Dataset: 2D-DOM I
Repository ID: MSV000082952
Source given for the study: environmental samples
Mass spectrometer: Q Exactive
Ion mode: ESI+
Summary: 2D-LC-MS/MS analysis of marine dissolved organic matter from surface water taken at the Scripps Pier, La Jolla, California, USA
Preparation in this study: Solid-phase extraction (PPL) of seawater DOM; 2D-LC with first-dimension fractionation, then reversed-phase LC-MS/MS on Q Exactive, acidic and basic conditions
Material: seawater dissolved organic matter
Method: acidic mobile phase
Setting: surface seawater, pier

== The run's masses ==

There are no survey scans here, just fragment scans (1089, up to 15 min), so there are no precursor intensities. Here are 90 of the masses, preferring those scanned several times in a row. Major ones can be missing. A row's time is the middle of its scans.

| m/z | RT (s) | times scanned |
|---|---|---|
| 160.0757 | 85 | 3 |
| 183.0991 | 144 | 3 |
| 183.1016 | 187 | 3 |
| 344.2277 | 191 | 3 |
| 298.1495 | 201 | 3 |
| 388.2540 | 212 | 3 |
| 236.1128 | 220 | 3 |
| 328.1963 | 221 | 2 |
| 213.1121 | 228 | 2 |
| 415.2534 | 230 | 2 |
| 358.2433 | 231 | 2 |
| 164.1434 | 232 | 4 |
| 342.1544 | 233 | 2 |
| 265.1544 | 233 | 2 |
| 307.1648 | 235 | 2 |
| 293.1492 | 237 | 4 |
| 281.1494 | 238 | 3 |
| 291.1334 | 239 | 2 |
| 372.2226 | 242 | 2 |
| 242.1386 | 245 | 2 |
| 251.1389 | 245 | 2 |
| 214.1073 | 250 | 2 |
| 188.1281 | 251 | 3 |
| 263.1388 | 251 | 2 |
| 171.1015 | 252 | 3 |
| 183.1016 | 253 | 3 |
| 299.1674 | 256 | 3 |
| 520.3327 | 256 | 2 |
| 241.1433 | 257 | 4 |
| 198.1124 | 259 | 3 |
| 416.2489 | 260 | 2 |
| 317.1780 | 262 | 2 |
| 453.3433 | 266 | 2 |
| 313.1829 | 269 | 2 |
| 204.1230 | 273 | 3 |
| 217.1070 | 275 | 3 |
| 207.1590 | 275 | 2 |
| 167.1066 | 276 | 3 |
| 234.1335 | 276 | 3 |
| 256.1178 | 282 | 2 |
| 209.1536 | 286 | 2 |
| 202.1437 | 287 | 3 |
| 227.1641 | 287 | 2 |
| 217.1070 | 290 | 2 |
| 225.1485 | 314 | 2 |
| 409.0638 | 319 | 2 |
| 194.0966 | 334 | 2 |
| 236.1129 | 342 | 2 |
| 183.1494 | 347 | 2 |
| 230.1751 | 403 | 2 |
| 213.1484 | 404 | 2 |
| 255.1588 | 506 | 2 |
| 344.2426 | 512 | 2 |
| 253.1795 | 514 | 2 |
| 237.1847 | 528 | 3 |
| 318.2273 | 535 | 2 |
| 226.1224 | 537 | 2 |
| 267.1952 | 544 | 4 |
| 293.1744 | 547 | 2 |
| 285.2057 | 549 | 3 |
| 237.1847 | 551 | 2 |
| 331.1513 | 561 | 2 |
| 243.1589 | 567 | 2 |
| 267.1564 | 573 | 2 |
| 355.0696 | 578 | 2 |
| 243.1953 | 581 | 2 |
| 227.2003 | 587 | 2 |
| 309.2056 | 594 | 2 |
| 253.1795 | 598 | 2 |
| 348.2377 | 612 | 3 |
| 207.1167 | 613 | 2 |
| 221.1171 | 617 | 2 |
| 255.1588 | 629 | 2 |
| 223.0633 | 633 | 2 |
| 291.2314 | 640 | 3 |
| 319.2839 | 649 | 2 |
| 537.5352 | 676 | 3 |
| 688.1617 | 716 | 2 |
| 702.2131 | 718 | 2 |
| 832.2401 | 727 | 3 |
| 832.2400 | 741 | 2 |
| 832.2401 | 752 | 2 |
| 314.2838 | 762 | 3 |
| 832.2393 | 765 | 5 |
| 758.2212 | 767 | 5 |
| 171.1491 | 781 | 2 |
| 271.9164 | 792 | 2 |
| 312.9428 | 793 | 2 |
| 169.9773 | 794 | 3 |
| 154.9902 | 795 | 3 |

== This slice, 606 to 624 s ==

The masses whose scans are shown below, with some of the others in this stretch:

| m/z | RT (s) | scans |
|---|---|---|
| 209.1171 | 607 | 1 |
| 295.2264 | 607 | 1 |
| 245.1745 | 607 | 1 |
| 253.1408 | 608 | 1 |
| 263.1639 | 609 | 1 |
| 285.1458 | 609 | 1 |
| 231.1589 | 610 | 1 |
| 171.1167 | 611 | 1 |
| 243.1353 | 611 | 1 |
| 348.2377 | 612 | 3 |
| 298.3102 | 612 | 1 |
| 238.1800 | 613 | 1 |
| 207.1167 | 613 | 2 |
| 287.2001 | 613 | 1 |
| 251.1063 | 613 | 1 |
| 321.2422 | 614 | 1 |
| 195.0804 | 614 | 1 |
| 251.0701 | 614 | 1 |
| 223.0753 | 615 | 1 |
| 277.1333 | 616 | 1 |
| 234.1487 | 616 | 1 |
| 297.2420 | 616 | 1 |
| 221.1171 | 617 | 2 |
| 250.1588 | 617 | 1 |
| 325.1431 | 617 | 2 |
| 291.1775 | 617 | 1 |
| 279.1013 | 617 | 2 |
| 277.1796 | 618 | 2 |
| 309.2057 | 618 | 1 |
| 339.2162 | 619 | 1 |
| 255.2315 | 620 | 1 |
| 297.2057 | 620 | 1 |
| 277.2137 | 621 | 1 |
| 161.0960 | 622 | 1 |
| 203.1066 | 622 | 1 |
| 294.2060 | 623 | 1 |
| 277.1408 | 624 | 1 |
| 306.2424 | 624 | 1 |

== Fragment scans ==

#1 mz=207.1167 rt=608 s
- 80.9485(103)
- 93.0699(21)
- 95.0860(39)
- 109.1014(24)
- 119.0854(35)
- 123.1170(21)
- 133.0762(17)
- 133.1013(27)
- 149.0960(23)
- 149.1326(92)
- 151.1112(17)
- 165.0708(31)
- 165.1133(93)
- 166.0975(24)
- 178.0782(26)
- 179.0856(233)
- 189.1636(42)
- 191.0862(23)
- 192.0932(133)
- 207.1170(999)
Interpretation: Best ion formula, uncertain: C16H15+.
Peak formulas, by exact mass: 93.0699: C7H9+ (C9H6 lost) | 119.0854: C9H11+ (C7H4 lost) | 165.0708: C13H9+ (C3H6 lost) | 178.0782: C14H10+• | 179.0856: C14H11+ (C2H4 lost) | 191.0862: C15H11+ (CH4 lost) | 192.0932: C15H12+• | 207.1170: C16H15+ (precursor)

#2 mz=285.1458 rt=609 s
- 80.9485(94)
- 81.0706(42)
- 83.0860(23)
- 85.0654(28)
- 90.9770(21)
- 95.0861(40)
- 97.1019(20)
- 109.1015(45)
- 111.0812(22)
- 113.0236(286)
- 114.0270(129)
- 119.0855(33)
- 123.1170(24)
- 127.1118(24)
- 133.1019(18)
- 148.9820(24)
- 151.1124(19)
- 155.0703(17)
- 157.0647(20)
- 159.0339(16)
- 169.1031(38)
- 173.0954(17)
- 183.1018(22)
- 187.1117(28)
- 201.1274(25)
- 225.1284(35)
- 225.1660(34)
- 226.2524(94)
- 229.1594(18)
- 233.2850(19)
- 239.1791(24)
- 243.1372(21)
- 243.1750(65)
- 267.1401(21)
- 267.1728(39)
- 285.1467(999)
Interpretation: The ion is C16H22NaO3+. This ion alone may not settle the call.

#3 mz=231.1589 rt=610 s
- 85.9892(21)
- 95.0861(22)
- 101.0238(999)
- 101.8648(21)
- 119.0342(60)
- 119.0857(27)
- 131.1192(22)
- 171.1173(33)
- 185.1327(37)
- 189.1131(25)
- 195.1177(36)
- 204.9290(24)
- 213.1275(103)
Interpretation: Ion C12H23O4+, likely [M+H]+ of C12H22O4; structure open.
Peak formulas, by exact mass: 101.0238: C4H5O3+ (C8H18O lost) | 119.0342: C4H7O4+ (C8H16 lost)
Candidates for C12H22O4 [M+H]+, with the chance of each: Dibutyl succinate, CCCCOC(=O)CCC(=O)OCCCC: 0.38 | Di-tert-butyl succinate, CC(C)(C)OC(=O)CCC(=O)OC(C)(C)C: 0.03 | none of these: 0.59

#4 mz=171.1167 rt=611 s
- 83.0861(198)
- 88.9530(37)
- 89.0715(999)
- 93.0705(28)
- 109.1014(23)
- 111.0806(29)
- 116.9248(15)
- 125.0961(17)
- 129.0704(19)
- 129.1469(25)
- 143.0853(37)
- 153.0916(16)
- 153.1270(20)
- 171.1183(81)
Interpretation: Best ion formula, uncertain: C13H15+. May be an in-source fragment.

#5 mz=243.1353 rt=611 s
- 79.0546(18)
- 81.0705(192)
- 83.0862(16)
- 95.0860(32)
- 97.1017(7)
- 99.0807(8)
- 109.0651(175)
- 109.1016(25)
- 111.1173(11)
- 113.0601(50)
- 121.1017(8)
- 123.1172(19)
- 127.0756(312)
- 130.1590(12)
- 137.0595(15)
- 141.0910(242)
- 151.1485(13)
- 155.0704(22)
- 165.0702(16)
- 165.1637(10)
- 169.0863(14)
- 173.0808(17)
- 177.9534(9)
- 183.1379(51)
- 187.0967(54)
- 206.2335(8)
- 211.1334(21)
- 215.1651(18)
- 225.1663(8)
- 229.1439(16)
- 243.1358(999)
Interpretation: The ion is C14H20NaO2+. This ion alone may not settle the call.
Peak formulas, by exact mass: 79.0546: C6H7+ (C8H13NaO2 lost) | 81.0705: C6H9+ (C8H11NaO2 lost) | 83.0862: C6H11+ (C8H9NaO2 lost) | 95.0860: C7H11+ (C7H9NaO2 lost) | 109.0651: C7H9O+ (C7H11NaO lost) | 109.1016: C8H13+ (C6H7NaO2 lost) | 113.0601: C6H9O2+ (C8H11Na lost) | 123.1172: C9H15+ (C5H5NaO2 lost) | 127.0756: C7H11O2+ (C7H9Na lost) | 137.0595: C8H9O2+ (C6H11Na lost) | 141.0910: C8H13O2+ (C6H7Na lost) | 151.1485: C11H19+ (C3HNaO2 lost) | 183.1379: C11H19O2+ (C3HNa lost) | 243.1358: C14H20NaO2+ (precursor)

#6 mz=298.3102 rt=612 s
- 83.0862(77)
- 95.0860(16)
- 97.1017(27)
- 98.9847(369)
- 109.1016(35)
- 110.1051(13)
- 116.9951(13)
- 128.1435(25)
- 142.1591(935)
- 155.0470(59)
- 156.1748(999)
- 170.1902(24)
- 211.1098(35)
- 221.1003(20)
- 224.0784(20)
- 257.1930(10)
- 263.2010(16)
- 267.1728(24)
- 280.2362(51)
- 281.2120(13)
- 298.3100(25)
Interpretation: Ion C19H40NO+, likely [M+H]+ of C19H39NO; structure open.
Peak formulas, by exact mass: 83.0862: C6H11+ | 142.1591: C9H20N+ (C10H20O lost) | 156.1748: C10H22N+ (C9H18O lost) | 298.3100: C19H40NO+ (precursor)

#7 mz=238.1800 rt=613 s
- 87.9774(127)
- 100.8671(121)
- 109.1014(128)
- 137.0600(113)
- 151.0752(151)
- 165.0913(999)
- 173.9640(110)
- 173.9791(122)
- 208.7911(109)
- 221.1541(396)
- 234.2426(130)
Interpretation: The ion is C14H24NO2+.
Peak formulas, by exact mass: 109.1014: C8H13+ (C6H11NO2 lost) | 137.0600: C8H9O2+ (C6H15N lost) | 151.0752: C9H11O2+ (C5H13N lost) | 165.0913: C10H13O2+ (C4H11N lost) | 221.1541: C14H21O2+ (NH3 lost)

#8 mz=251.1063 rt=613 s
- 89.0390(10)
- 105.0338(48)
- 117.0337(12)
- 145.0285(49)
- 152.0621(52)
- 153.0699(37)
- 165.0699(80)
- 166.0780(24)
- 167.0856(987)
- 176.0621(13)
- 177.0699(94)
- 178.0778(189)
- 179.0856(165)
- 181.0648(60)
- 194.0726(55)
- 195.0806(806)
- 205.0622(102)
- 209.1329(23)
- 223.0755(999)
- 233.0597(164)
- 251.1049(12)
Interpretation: The ion is C17H15O2+.
Peak formulas, by exact mass: 105.0338: C7H5O+ (C10H10O lost) | 145.0285: C9H5O2+ (C8H10 lost) | 165.0699: C13H9+ (C4H6O2 lost) | 167.0856: C13H11+ (C4H4O2 lost) | 177.0699: C14H9+ (C3H6O2 lost) | 178.0778: C14H10+• | 179.0856: C14H11+ (C3H4O2 lost) | 181.0648: C13H9O+ (C4H6O lost) | 195.0806: C14H11O+ (C3H4O lost) | 223.0755: C15H11O2+ (C2H4 lost) | 251.1049: C17H15O2+ (precursor)

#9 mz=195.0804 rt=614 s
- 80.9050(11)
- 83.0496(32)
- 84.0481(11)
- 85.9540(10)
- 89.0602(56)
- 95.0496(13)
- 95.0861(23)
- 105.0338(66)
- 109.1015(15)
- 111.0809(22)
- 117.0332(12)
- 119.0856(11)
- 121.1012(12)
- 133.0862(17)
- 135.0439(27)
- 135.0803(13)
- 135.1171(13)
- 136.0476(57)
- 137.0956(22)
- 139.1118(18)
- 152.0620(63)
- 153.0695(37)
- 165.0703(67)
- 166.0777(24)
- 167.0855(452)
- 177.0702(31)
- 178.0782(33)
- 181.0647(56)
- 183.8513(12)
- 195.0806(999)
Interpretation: The ion is C14H11O+.
Peak formulas, by exact mass: 105.0338: C7H5O+ (C7H6 lost) | 152.0620: C12H8+• | 153.0695: C12H9+ (C2H2O lost) | 165.0703: C13H9+ (CH2O lost) | 167.0855: C13H11+ (CO lost) | 177.0702: C14H9+ (H2O lost) | 181.0647: C13H9O+ (CH2 lost) | 195.0806: C14H11O+ (precursor)

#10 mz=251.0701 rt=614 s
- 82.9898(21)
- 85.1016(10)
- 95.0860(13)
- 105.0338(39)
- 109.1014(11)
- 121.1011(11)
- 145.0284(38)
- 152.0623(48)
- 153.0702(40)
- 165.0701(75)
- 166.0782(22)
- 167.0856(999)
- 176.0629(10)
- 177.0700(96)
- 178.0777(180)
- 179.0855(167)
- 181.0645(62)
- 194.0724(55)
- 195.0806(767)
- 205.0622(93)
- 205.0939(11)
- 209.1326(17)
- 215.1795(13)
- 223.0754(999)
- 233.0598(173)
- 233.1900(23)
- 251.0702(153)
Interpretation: The ion is C16H11O3+.
Peak formulas, by exact mass: 165.0701: C13H9+ (C3H2O3 lost) | 167.0856: C13H11+ (C3O3 lost) | 177.0700: C14H9+ (C2H2O3 lost) | 178.0777: C14H10+• | 179.0855: C14H11+ (C2O3 lost) | 181.0645: C13H9O+ (C3H2O2 lost) | 195.0806: C14H11O+ (C2O2 lost) | 223.0754: C15H11O2+ (CO lost) | 233.0598: C16H9O2+ (H2O lost) | 251.0702: C16H11O3+ (precursor)

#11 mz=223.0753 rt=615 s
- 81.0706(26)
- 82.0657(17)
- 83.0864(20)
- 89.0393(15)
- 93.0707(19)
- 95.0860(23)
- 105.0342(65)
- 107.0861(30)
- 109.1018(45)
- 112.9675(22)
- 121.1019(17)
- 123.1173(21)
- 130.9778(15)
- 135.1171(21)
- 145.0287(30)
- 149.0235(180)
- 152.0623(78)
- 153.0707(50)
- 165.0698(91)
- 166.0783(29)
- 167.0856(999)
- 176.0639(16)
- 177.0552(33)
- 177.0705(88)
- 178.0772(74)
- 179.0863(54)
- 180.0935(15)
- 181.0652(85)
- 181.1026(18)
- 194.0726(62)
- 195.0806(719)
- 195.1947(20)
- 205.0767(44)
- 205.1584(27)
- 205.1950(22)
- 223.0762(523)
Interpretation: Ion C15H11O2+, likely [M+H]+ of C15H10O2; structure open.
Peak formulas, by exact mass: 105.0342: C7H5O+ (C8H6O lost) | 153.0707: C12H9+ (C3H2O2 lost) | 165.0698: C13H9+ (C2H2O2 lost) | 167.0856: C13H11+ (C2O2 lost) | 177.0705: C14H9+ (CH2O2 lost) | 179.0863: C14H11+ (CO2 lost) | 181.0652: C13H9O+ (C2H2O lost) | 195.0806: C14H11O+ (CO lost) | 223.0762: C15H11O2+ (precursor)
Candidates for C15H10O2 [M+H]+, with the chance of each: benzalcoumaranone, O=C1Oc2ccccc2C1=Cc1ccccc1: 0.26 | 3-(phenylmethylene)-1-isobenzofuranone, O=C1OC(=Cc2ccccc2)c2ccccc21: 0.07 | 3-Phenylcoumarin, O=c1oc2ccccc2cc1-c1ccccc1: 0.06 | 4-phenylisochromen-1-one, O=c1occ(-c2ccccc2)c2ccccc12: 0.03 | none of these: 0.58

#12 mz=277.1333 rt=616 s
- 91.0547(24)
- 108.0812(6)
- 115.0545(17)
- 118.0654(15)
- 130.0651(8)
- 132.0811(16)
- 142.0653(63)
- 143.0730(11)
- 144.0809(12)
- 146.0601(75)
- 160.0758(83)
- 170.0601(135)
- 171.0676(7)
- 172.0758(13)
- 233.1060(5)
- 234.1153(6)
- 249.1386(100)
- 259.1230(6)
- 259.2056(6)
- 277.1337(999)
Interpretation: The ion is C18H17N2O+.
Peak formulas, by exact mass: 91.0547: C7H7+ (C11H10N2O lost) | 108.0812: C7H10N+ (C11H7NO lost) | 115.0545: C9H7+ (C9H10N2O lost) | 118.0654: C8H8N+ (C10H9NO lost) | 130.0651: C9H8N+ (C9H9NO lost) | 132.0811: C9H10N+ (C9H7NO lost) | 142.0653: C10H8N+ (C8H9NO lost) | 144.0809: C10H10N+ (C8H7NO lost) | 146.0601: C9H8NO+ (C9H9N lost) | 160.0758: C10H10NO+ (C8H7N lost) | 170.0601: C11H8NO+ (C7H9N lost) | 172.0758: C11H10NO+ (C7H7N lost) | 249.1386: C17H17N2+ (CO lost) | 259.1230: C18H15N2+ (H2O lost) | 277.1337: C18H17N2O+ (precursor)

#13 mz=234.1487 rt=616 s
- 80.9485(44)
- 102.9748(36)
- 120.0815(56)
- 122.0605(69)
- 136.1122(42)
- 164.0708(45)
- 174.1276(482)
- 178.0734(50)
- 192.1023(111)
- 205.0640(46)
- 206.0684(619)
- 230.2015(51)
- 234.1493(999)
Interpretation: The ion is C14H20NO2+.
Peak formulas, by exact mass: 120.0815: C8H10N+ (C6H10O2 lost) | 122.0605: C7H8NO+ (C7H12O lost) | 136.1122: C9H14N+ (C5H6O2 lost) | 164.0708: C9H10NO2+ (C5H10 lost) | 174.1276: C12H16N+ (C2H4O2 lost) | 192.1023: C11H14NO2+ (C3H6 lost) | 234.1493: C14H20NO2+ (precursor)

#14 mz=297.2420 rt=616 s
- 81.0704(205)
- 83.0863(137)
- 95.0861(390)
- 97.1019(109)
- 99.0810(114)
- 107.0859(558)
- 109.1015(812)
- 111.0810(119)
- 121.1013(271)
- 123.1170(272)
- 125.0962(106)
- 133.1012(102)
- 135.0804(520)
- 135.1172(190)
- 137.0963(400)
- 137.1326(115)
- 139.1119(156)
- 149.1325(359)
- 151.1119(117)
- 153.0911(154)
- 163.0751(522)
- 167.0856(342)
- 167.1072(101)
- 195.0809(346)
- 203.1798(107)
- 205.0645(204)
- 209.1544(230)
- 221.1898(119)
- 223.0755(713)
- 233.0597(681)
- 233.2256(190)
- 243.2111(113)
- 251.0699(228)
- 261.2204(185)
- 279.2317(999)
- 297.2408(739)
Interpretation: Losses from the precursor: H2O to 279.2317, 2 H2O to 261.2204, 3 H2O to 243.2111, CH2O2 + H2O to 233.2256. Fragments with one fitting formula: 167.1072 C10H15O2+, 151.1119 C10H15O+, 149.1325 C11H17+, 139.1119 C9H15O+, 137.1326 C10H17+, 137.0963 C9H13O+, 135.1172 C10H15+, 125.0962 C8H13O+, 123.1170 C9H15+, 121.1013 C9H13+, 111.0810 C7H11O+, 109.1015 C8H13+, 107.0859 C8H11+, 99.0810 C6H11O+, 95.0861 C7H11+, 81.0704 C6H9+.

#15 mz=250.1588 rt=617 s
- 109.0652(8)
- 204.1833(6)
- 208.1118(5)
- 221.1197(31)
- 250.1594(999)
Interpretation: Ion C18H20N+, likely [M+H]+ of C18H19N; structure open.
Peak formulas, by exact mass: 208.1118: C15H14N+ (C3H6 lost) | 221.1197: C16H15N+• | 250.1594: C18H20N+ (precursor)
Candidates for C18H19N [M+H]+, with the chance of each: 3-ethyl-2-propylbenzo[h]quinoline, CCCc1nc2c(ccc3ccccc32)cc1CC: 0.44 | 7-ethyl-8,9,10,11-tetrahydrobenzo[c]carbazole, CCn1c2c(c3c4ccccc4ccc31)CCCC2: 0.08 | 11-ethyl-7,8,9,10-tetrahydrobenzo[a]carbazole, CCn1c2c(c3ccc4ccccc4c31)CCCC2: 0.06 | none of these: 0.42

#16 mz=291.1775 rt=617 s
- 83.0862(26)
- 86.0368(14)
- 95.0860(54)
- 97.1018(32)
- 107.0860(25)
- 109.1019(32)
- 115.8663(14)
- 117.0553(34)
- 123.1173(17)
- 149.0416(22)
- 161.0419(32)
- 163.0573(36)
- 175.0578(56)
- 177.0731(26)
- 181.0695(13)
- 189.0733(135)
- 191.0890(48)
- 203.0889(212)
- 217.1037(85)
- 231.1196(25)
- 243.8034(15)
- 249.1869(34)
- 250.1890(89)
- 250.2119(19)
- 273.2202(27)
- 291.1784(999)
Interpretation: Fragments with one fitting formula: 123.1173 C9H15+, 107.0860 C8H11+, 97.1018 C7H13+, 95.0860 C7H11+.

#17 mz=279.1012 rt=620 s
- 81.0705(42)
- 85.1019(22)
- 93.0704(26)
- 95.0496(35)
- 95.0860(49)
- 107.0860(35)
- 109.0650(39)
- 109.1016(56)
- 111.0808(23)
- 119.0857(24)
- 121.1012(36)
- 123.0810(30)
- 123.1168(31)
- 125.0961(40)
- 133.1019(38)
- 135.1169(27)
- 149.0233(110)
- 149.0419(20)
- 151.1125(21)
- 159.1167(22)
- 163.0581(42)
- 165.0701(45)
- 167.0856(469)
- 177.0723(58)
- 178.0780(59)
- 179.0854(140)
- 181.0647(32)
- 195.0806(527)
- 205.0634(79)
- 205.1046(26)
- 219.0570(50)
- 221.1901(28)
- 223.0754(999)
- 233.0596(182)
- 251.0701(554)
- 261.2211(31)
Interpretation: Ion C18H15O3+, likely [M+H]+ of C18H14O3; structure open.
Peak formulas, by exact mass: 81.0705: C6H9+ (C12H6O3 lost) | 149.0233: C8H5O3+ (C10H10 lost) | 165.0701: C13H9+ (C5H6O3 lost) | 167.0856: C13H11+ (C5H4O3 lost) | 179.0854: C14H11+ (C4H4O3 lost) | 195.0806: C14H11O+ (C4H4O2 lost) | 223.0754: C15H11O2+ (C3H4O lost) | 233.0596: C16H9O2+ (C2H6O lost) | 251.0701: C16H11O3+ (C2H4 lost)
Candidates, with the chance of each: 2-ethoxy-3-phenylnaphthalene-1,4-dione, CCOC1=C(c2ccccc2)C(=O)c2ccccc2C1=O as [M+H]+: 0.49 | 2-ethoxy-6-phenylnaphthalene-1,4-dione, CCOC1=CC(=O)c2cc(-c3ccccc3)ccc2C1=O as [M+H]+: 0.07 | ethyl 2-[3-(2-hydroxyphenyl)prop-2-enoyl]benzoate, CCOC(=O)c1ccccc1C(=O)C=Cc1ccccc1O as [M+H-H2O]+: 0.04 | CCOC1=C(c2ccccc2)C(=O)C(=O)c2ccccc21 as [M+H]+ (in silico): 0.03 | none of these: 0.37

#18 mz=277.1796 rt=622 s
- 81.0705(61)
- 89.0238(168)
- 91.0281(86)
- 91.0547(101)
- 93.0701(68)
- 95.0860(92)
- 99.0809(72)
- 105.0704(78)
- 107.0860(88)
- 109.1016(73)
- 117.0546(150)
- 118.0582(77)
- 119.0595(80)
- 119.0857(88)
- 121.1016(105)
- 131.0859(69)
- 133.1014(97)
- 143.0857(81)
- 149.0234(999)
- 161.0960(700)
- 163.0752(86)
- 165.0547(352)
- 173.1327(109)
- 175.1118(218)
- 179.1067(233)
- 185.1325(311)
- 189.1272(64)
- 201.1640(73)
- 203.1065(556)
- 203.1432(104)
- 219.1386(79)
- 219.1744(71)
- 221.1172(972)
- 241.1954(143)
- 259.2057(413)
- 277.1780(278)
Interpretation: The ion is C17H25O3+.
Peak formulas, by exact mass: 81.0705: C6H9+ (C11H16O3 lost) | 89.0238: C3H5O3+ (C14H20 lost) | 91.0547: C7H7+ (C10H18O3 lost) | 93.0701: C7H9+ (C10H16O3 lost) | 95.0860: C7H11+ (C10H14O3 lost) | 99.0809: C6H11O+ (C11H14O2 lost) | 105.0704: C8H9+ (C9H16O3 lost) | 107.0860: C8H11+ (C9H14O3 lost) | 109.1016: C8H13+ (C9H12O3 lost) | 117.0546: C5H9O3+ (C12H16 lost) | 119.0857: C9H11+ (C8H14O3 lost) | 121.1016: C9H13+ (C8H12O3 lost) | 131.0859: C10H11+ (C7H14O3 lost) | 133.1014: C10H13+ (C7H12O3 lost) | 143.0857: C11H11+ (C6H14O3 lost) | 149.0234: C8H5O3+ (C9H20 lost) | 161.0960: C11H13O+ (C6H12O2 lost) | 163.0752: C10H11O2+ (C7H14O lost) | 165.0547: C9H9O3+ (C8H16 lost) | 173.1327: C13H17+ (C4H8O3 lost) | 175.1118: C12H15O+ (C5H10O2 lost) | 179.1067: C11H15O2+ (C6H10O lost) | 185.1325: C14H17+ (C3H8O3 lost) | 189.1272: C13H17O+ (C4H8O2 lost) | 201.1640: C15H21+ (C2H4O3 lost) | 203.1065: C13H15O2+ (C4H10O lost) | 203.1432: C14H19O+ (C3H6O2 lost) | 219.1386: C14H19O2+ (C3H6O lost) | 219.1744: C15H23O+ (C2H2O2 lost) | 221.1172: C13H17O3+ (C4H8 lost) | 277.1780: C17H25O3+ (precursor)

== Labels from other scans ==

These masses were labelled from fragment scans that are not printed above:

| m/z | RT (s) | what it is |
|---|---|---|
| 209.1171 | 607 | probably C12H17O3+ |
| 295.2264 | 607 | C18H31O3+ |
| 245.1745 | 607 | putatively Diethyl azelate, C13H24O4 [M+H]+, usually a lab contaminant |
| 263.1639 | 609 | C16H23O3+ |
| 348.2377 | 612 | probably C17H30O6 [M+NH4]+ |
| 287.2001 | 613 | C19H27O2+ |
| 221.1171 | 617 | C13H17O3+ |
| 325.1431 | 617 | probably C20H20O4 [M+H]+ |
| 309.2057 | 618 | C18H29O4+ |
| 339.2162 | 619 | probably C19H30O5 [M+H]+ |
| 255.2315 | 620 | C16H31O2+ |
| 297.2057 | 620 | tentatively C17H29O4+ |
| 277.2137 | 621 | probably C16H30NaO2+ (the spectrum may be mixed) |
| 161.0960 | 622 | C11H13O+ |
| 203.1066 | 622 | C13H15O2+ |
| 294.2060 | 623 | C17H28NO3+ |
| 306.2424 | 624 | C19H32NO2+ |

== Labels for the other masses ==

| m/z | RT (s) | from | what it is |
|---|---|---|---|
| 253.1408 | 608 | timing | probably [M+Na]+ of the molecule that gives 231.1589 (C12H22O4) |
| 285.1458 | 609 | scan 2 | probably C16H22NaO3+ |
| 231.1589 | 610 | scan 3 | probably C12H22O4 [M+H]+ |
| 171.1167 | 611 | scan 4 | tentatively C13H15+ |
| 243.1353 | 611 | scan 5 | probably C14H20NaO2+ |
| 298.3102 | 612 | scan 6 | probably C19H39NO [M+H]+ |
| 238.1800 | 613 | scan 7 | C14H24NO2+ |
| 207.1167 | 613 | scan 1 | tentatively C16H15+ |
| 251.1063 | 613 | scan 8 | C17H15O2+ |
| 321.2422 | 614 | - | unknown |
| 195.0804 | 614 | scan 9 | C14H11O+ |
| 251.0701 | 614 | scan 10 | C16H11O3+ |
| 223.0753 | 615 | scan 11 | probably C15H10O2 [M+H]+ |
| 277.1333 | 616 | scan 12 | C18H17N2O+ |
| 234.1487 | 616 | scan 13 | C14H20NO2+ |
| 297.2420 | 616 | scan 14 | unknown |
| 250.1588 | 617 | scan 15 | probably C18H19N [M+H]+ |
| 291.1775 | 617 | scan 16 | unknown |
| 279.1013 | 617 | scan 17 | probably C18H14O3 [M+H]+ |
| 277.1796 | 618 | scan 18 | C17H25O3+ |
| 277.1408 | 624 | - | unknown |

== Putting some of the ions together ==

- At 610 s, 2 masses probably come from one molecule, C12H22O4: 231.1589 [M+H]+ and 253.1408 [M+Na]+.